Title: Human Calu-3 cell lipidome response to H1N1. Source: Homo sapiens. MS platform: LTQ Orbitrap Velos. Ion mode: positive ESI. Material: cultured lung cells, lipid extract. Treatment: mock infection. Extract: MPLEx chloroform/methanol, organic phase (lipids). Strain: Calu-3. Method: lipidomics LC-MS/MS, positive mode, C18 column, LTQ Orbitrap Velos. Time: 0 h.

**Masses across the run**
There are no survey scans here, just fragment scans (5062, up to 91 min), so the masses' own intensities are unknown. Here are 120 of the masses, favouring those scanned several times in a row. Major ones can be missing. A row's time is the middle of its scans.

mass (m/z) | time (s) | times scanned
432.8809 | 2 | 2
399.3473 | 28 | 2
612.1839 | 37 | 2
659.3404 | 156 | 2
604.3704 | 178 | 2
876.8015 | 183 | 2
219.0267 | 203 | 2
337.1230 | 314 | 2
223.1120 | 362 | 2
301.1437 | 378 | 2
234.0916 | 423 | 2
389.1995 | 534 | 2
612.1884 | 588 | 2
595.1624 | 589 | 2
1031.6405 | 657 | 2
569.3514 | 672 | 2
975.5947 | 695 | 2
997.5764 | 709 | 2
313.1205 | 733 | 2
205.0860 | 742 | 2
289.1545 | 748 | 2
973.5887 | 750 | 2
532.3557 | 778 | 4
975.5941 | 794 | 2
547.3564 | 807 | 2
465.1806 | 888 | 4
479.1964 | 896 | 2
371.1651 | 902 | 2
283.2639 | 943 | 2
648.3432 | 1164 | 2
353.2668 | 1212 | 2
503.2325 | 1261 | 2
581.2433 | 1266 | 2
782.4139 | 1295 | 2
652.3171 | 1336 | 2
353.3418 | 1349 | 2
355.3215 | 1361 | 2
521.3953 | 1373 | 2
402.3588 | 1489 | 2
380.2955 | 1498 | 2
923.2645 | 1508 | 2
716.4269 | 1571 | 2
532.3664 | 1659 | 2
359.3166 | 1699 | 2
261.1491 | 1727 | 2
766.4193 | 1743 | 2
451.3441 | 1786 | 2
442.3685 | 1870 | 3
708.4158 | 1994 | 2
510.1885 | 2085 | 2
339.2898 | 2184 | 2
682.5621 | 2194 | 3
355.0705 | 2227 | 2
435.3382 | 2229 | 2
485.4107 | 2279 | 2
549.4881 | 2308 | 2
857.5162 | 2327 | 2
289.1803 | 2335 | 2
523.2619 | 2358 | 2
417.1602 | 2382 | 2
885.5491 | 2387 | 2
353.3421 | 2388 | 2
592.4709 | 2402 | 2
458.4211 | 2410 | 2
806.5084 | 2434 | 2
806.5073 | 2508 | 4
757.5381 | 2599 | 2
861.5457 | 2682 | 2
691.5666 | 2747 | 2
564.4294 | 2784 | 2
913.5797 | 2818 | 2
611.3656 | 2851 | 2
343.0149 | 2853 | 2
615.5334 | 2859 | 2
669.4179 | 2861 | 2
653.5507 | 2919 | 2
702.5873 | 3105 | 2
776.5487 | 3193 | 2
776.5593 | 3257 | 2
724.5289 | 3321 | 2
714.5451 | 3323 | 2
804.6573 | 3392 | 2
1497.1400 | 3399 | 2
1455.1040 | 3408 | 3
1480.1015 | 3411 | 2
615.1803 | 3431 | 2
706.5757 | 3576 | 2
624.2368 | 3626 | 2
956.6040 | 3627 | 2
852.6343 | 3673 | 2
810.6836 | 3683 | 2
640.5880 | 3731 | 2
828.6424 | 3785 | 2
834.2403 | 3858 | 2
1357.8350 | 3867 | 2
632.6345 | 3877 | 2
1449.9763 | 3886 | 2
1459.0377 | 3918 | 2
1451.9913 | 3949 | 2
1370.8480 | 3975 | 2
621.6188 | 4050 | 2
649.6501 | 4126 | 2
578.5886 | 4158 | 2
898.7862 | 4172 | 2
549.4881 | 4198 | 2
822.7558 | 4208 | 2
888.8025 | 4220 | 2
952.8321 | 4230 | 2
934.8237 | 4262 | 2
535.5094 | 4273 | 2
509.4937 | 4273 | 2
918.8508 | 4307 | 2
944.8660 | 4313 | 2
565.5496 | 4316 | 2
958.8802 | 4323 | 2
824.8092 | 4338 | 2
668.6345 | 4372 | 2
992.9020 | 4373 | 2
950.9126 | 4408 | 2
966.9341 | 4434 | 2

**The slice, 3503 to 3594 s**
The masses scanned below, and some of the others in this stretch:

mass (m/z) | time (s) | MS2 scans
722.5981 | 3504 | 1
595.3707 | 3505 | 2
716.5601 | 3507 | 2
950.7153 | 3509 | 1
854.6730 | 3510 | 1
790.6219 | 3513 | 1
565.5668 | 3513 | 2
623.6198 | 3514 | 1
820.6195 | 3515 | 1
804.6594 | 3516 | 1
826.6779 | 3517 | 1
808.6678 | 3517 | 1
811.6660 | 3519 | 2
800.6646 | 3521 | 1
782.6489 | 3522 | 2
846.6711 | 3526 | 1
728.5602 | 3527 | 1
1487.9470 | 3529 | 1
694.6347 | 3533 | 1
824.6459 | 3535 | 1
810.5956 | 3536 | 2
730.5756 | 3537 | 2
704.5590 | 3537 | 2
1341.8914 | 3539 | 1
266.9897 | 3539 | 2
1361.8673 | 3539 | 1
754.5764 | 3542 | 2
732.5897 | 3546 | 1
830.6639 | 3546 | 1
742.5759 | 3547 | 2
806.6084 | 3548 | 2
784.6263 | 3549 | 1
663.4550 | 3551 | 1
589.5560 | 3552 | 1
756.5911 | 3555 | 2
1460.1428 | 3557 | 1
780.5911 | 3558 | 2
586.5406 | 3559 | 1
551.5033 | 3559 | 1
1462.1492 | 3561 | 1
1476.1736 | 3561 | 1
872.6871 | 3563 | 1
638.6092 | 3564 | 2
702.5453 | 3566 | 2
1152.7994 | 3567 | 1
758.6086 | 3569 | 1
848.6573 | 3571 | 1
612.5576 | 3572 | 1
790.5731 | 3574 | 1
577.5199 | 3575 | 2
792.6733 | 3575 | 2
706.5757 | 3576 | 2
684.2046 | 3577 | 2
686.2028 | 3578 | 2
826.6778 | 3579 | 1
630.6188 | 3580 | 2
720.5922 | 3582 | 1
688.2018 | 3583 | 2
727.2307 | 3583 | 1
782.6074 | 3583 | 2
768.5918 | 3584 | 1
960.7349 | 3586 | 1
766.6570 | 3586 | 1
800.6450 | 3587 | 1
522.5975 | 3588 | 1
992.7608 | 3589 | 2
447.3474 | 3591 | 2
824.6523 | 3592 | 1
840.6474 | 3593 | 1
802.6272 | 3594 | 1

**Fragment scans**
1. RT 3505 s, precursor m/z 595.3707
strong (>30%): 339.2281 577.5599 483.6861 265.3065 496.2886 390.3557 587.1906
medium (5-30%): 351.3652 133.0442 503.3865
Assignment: The ion is C40H52O2P+. A better scan would help confirm this.

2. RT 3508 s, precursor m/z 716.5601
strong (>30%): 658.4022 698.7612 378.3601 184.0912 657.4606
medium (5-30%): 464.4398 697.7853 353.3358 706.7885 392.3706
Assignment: Best ion formula, uncertain: C40H79NO7P+.

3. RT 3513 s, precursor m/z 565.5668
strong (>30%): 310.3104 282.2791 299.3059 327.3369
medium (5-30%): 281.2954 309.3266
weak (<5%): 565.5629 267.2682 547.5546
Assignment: Tentatively N-[2-(hexadecanoylamino)ethyl]octadecanamide, CCCCCCCCCCCCCCCCCC(=O)NCCNC(=O)CCCCCCCCCCCCCCC or a related isomer (C36H72N2O2, [M+H]+). Estimated probability 0.52. Class: Fatty Acyls.
Peak assignments: m/z 565.5629 C36H73N2O2+ (precursor); m/z 327.3369 C20H43N2O+; m/z 310.3104 C20H40NO+; m/z 309.3266 C20H41N2+; m/z 299.3059 C18H39N2O+; m/z 282.2791 C18H36NO+; m/z 281.2954 C18H37N2+
Structure candidates for C36H72N2O2 [M+H]+, most likely first: N-[2-(hexadecanoylamino)ethyl]octadecanamide, CCCCCCCCCCCCCCCCCC(=O)NCCNC(=O)CCCCCCCCCCCCCCC (0.44); something else (0.56)

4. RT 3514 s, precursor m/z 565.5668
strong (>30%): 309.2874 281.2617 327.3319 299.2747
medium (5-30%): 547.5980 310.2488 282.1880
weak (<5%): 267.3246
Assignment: The ion is C36H73N2O2+. A better scan would help confirm this.

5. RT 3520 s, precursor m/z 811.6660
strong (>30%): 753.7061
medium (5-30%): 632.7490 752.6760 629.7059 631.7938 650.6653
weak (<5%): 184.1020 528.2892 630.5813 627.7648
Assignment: The ion is C47H92N2O6P+. A better scan would help confirm this. Some main peaks are unassigned, so the spectrum may be mixed.

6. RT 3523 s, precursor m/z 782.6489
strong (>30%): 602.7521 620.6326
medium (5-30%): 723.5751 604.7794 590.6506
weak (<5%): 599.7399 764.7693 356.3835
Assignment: The ion is C46H88NO8+. A better scan would help confirm this. Some main peaks are unassigned, so the spectrum may be mixed.

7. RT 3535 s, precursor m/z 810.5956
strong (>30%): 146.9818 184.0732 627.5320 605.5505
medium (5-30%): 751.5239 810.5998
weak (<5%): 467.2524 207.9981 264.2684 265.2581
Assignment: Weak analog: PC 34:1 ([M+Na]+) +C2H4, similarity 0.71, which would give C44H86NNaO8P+. Losses from the precursor: C3H9N to 751.5239.

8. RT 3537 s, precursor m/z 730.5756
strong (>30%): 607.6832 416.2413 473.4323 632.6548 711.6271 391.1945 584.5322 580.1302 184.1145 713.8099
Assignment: The ion is C41H81NO7P+. A better scan would help confirm this.

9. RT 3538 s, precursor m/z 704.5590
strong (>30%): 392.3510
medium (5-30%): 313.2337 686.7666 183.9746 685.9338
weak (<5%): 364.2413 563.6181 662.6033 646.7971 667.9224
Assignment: [M+H]+ of PE O-34:1, C39H78NO7P. A better scan would help confirm this. Estimated probability 0.93.
Peak assignments: m/z 392.3510 C25H46NO2+

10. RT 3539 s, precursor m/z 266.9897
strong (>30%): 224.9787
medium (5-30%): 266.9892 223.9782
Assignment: Likely inorganic or metal-containing ion. Estimated probability 0.80.

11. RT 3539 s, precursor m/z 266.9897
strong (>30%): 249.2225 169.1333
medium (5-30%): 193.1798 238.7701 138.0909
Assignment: Likely inorganic or metal-containing ion. A better scan would help confirm this. Estimated probability 0.78.

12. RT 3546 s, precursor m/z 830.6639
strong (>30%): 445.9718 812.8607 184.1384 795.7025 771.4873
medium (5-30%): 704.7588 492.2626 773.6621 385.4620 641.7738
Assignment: Best ion formula, uncertain: C47H93NO8P+.

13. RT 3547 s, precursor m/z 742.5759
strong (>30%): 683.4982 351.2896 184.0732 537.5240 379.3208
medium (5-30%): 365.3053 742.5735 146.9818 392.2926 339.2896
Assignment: Best ion formula, uncertain: C42H81NO7P+. Estimated probability 0.86.
Peak assignments: m/z 742.5735 C42H81NO7P+ (precursor); m/z 537.5240 C35H69O3+; m/z 392.2926 C20H43NO4P+; m/z 379.3208 C24H43O3+; m/z 365.3053 C23H41O3+; m/z 351.2896 C22H39O3+; m/z 339.2896 C21H39O3+; m/z 184.0732 C5H15NO4P+

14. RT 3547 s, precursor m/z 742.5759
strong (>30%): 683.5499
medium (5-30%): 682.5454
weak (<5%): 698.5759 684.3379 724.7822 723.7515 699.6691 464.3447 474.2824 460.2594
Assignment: Best ion formula, uncertain: C42H81NO7P+. A better scan would help confirm this. Some main peaks are unassigned, so the spectrum may be mixed.

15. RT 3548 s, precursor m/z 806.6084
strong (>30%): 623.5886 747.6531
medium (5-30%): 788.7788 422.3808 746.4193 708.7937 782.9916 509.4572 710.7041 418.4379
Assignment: The ion is C47H85NO7P+. A better scan would help confirm this.

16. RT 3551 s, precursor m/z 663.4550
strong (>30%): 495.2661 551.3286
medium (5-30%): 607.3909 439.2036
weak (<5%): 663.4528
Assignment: Likely Tris(2,4-di-tert-butylphenyl)phosphate, CC(C)(C)c1ccc(OP(=O)(Oc2ccc(C(C)(C)C)cc2C(C)(C)C)Oc2ccc(C(C)(C)C)cc2C(C)(C)C)c(C(C)(C)C)c1 (C42H63O4P, [M+H]+). Estimated probability 0.80. Class: Organic phosphoric acids and derivatives.
Peak assignments: m/z 663.4528 C42H64O4P+ (precursor); m/z 607.3909 C38H56O4P+; m/z 551.3286 C34H48O4P+; m/z 495.2661 C30H40O4P+; m/z 439.2036 C26H32O4P+
Structure candidates for C42H63O4P [M+H]+, most likely first: Tris(2,4-di-tert-butylphenyl)phosphate, CC(C)(C)c1ccc(OP(=O)(Oc2ccc(C(C)(C)C)cc2C(C)(C)C)Oc2ccc(C(C)(C)C)cc2C(C)(C)C)c(C(C)(C)C)c1 (0.80); tris(3,5-ditert-butylphenyl) phosphate, CC(C)(C)c1cc(OP(=O)(Oc2cc(C(C)(C)C)cc(C(C)(C)C)c2)Oc2cc(C(C)(C)C)cc(C(C)(C)C)c2)cc(C(C)(C)C)c1 (0.04); something else (0.16)

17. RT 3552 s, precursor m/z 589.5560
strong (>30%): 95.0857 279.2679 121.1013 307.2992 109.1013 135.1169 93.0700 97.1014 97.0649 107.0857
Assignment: C39H73O3+; most likely C39H72O3 as [M+H]+. No structure assigned. Estimated probability 0.89.
Peak assignments: m/z 307.2992 C21H39O+; m/z 279.2679 C19H35O+; m/z 135.1169 C10H15+; m/z 121.1013 C9H13+; m/z 109.1013 C8H13+; m/z 107.0857 C8H11+; m/z 97.1014 C7H13+; m/z 97.0649 C6H9O+; m/z 95.0857 C7H11+; m/z 93.0700 C7H9+

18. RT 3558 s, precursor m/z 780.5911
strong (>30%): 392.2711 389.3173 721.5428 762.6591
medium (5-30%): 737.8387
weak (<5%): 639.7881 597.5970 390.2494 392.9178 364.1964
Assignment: The ion is C45H83NO7P+. Estimated probability 0.98. Class: Glycerophospholipids. A better scan would help confirm this.
Peak assignments: m/z 721.5428 C42H76NO6P+•; m/z 389.3173 C22H46O3P+

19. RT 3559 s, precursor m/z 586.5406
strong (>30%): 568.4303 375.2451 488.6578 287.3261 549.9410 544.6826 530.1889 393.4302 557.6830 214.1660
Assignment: Best ion formula, uncertain: C35H72NO5+. A better scan would help confirm this.

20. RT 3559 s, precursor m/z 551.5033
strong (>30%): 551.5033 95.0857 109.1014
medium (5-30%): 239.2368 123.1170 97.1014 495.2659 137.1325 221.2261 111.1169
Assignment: The ion is C35H67O4+. Estimated probability 1.00.
Peak assignments: m/z 551.5033 C35H67O4+ (precursor); m/z 239.2368 C16H31O+; m/z 221.2261 C16H29+; m/z 137.1325 C10H17+; m/z 123.1170 C9H15+; m/z 111.1169 C8H15+; m/z 109.1014 C8H13+; m/z 97.1014 C7H13+; m/z 95.0857 C7H11+

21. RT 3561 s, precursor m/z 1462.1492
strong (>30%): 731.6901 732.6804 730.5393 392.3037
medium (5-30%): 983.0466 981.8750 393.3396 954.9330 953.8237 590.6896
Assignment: Best ion formula, uncertain: C80H164N2NaO14P2+. Another ion of the same compound would help confirm this. Some main peaks are unassigned, so the spectrum may be mixed.

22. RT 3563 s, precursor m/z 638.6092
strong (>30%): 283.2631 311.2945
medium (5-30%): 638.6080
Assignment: Best ion formula, uncertain: C40H80NO4+. Estimated probability 0.85.
Peak assignments: m/z 638.6080 C40H80NO4+ (precursor); m/z 311.2945 C20H39O2+; m/z 283.2631 C18H35O2+

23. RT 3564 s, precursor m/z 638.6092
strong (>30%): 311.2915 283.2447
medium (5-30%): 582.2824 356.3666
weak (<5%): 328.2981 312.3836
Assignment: Best ion formula, uncertain: C40H80NO4+.

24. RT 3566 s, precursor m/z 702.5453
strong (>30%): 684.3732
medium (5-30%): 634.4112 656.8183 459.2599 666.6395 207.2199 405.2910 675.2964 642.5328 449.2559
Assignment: The ion is C39H77NO7P+. A better scan would help confirm this.

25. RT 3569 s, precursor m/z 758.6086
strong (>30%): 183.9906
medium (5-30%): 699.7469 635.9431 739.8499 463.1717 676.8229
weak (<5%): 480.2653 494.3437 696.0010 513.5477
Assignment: Best ion formula, uncertain: C43H85NO7P+. A better scan would help confirm this.

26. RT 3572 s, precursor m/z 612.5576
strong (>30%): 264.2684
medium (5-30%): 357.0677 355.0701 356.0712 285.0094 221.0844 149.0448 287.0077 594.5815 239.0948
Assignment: Best ion formula, uncertain: C37H74NO5+. A better scan would help confirm this. Estimated probability 0.72.
Peak assignments: m/z 264.2684 C18H34N+; m/z 149.0448 C5H9O5+

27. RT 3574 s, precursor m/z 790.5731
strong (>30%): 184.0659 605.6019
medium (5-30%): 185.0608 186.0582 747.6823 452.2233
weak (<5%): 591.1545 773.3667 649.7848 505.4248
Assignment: Best ion formula, uncertain: C44H82NNaO7P+. Another ion of the same compound would help confirm this. Estimated probability 0.70.
Peak assignments: m/z 185.0608 C12H9O2+

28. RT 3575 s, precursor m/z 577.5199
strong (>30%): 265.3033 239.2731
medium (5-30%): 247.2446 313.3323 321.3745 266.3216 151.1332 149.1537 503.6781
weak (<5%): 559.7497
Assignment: The ion is C37H69O4+. A better scan would help confirm this.

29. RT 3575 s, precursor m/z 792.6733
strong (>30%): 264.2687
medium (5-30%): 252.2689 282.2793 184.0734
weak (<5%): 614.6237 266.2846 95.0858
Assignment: Likely the lipid HexCer 42:2;O2 (C48H91NO8, [M+H-H2O]+). Estimated probability 0.81.
Peak assignments: m/z 282.2793 C18H36NO+; m/z 264.2687 C18H34N+; m/z 252.2689 C17H34N+

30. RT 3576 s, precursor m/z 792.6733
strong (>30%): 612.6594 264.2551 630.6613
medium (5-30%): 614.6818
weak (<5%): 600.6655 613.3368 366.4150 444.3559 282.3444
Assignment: Likely the lipid HexCer 42:2;O2 (C48H91NO8, [M+H-H2O]+). A better scan would help confirm this. Estimated probability 0.76.

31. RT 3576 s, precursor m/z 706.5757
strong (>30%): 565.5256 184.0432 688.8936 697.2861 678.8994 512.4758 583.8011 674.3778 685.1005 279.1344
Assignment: The ion is C39H81NO7P+. A better scan would help confirm this.

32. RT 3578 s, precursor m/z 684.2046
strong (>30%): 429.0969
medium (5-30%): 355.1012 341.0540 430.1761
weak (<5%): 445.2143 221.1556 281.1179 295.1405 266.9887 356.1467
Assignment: Likely siloxane background ion. A better scan would help confirm this. Estimated probability 0.93.

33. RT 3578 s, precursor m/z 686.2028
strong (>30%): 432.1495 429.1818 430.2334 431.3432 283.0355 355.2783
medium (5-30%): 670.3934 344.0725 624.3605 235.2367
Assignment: Likely siloxane background ion. A better scan would help confirm this. Estimated probability 0.93.

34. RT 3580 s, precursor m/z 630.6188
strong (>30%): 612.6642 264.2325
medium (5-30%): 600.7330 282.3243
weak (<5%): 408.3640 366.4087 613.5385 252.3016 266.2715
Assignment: The ion is C42H80NO2+. A better scan would help confirm this. Some main peaks are unassigned, so the spectrum may be mixed.

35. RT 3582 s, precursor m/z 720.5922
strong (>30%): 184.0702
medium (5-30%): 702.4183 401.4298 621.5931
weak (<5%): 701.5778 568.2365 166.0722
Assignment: Best ion formula, uncertain: C40H83NO7P+.

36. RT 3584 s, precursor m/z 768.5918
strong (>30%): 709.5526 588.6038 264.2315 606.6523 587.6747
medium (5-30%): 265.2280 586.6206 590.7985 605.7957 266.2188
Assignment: Best ion formula, uncertain: C44H83NO7P+.

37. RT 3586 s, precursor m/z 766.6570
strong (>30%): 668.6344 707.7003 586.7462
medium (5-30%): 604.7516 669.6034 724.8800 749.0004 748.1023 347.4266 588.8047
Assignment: Tentatively the lipid HexCer 40:1;O2 (C46H89NO8, [M+H-H2O]+).

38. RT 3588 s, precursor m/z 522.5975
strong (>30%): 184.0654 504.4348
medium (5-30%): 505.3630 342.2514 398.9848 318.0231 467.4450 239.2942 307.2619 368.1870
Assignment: Best ion formula, uncertain: C36H76N+. Some main peaks are unassigned, so the spectrum may be mixed.

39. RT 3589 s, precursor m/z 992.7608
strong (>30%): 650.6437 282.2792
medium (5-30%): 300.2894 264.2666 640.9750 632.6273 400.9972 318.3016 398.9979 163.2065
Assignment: Likely the lipid Hex2Cer 42:0;O3 (C54H105NO14, [M+H]+). Estimated probability 0.77.
Peak assignments: m/z 650.6437 C42H84NO3+; m/z 318.3016 C18H40NO3+; m/z 300.2894 C18H38NO2+; m/z 282.2792 C18H36NO+

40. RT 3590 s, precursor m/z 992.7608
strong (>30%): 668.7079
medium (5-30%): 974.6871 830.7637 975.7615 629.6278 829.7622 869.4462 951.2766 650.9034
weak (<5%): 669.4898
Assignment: Likely the lipid Hex2Cer 42:0;O3 (C54H105NO14, [M+H]+). A better scan would help confirm this. Estimated probability 0.71.
Peak assignments: m/z 668.7079 C47H90N+

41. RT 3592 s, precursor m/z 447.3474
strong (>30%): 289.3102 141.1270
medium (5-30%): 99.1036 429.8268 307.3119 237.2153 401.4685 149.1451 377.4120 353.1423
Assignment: Best ion formula, uncertain: C28H47O4+.

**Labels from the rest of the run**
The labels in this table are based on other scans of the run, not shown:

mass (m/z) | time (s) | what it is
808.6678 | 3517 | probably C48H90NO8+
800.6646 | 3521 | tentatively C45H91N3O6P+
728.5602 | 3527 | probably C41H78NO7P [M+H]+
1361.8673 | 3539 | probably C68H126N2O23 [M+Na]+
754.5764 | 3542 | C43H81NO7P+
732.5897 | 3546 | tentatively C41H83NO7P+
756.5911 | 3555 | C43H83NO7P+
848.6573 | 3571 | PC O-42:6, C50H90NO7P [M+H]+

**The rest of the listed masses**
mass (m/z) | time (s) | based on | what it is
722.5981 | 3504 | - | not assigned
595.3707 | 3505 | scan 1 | probably C40H52O2P+
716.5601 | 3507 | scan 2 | tentatively C40H79NO7P+
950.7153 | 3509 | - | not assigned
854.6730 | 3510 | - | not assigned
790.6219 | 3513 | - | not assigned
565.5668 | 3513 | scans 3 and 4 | tentatively N-[2-(hexadecanoylamino)ethyl]octadecanamide or an isomer, C36H72N2O2 [M+H]+, usually a lab contaminant
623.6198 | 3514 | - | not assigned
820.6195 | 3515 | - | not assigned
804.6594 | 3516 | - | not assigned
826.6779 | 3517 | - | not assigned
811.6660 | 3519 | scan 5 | probably C47H92N2O6P+ (the spectrum may be mixed)
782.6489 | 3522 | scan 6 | probably C46H88NO8+ (the spectrum may be mixed)
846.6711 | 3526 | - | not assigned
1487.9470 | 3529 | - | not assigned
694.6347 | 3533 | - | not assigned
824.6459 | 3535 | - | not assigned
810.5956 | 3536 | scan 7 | not assigned
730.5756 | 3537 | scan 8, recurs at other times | probably C41H81NO7P+ (perhaps background, or a peak's tail)
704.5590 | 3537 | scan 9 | likely PE O-34:1, C39H78NO7P [M+H]+
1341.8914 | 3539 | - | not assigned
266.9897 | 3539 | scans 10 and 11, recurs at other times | probably an inorganic or metal-containing ion (perhaps background, or a peak's tail)
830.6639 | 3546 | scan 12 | tentatively C47H93NO8P+
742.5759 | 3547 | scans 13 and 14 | tentatively C42H81NO7P+
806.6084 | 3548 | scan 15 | probably C47H85NO7P+
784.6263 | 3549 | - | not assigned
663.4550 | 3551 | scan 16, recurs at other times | likely Tris(2,4-di-tert-butylphenyl)phosphate, C42H63O4P [M+H]+, usually a lab contaminant (perhaps background, or a peak's tail)
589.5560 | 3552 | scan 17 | probably C39H72O3 [M+H]+
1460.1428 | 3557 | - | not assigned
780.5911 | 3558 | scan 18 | probably C45H83NO7P+
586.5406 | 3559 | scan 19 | tentatively C35H72NO5+
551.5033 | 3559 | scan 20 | C35H67O4+
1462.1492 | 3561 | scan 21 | tentatively C80H164N2NaO14P2+ (the spectrum may be mixed)
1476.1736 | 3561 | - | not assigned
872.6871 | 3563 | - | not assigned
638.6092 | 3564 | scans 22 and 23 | tentatively C40H80NO4+
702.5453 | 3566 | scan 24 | probably C39H77NO7P+
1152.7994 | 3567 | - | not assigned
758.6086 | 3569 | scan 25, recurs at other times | tentatively C43H85NO7P+ (perhaps background, or a peak's tail)
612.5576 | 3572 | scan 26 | tentatively C37H74NO5+
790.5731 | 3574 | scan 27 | tentatively C44H82NNaO7P+
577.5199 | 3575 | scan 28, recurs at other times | probably C37H69O4+ (perhaps background, or a peak's tail)
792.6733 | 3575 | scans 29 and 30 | likely HexCer 42:2;O2, C48H91NO8 [M+H-H2O]+
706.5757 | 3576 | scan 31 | probably C39H81NO7P+
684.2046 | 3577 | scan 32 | probably a siloxane background ion
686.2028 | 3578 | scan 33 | probably a siloxane background ion
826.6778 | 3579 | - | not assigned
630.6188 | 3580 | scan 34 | probably C42H80NO2+ (the spectrum may be mixed)
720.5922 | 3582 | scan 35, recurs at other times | tentatively C40H83NO7P+ (perhaps background, or a peak's tail)
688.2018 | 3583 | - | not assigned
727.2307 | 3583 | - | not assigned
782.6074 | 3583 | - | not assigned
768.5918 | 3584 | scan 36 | tentatively C44H83NO7P+
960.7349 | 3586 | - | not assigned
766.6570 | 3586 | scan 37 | tentatively HexCer 40:1;O2, C46H89NO8 [M+H-H2O]+
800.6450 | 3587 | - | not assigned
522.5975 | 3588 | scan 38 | tentatively C36H76N+ (the spectrum may be mixed)
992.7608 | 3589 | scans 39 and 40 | likely Hex2Cer 42:0;O3, C54H105NO14 [M+H]+
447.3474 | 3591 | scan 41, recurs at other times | tentatively C28H47O4+ (perhaps background, or a peak's tail)
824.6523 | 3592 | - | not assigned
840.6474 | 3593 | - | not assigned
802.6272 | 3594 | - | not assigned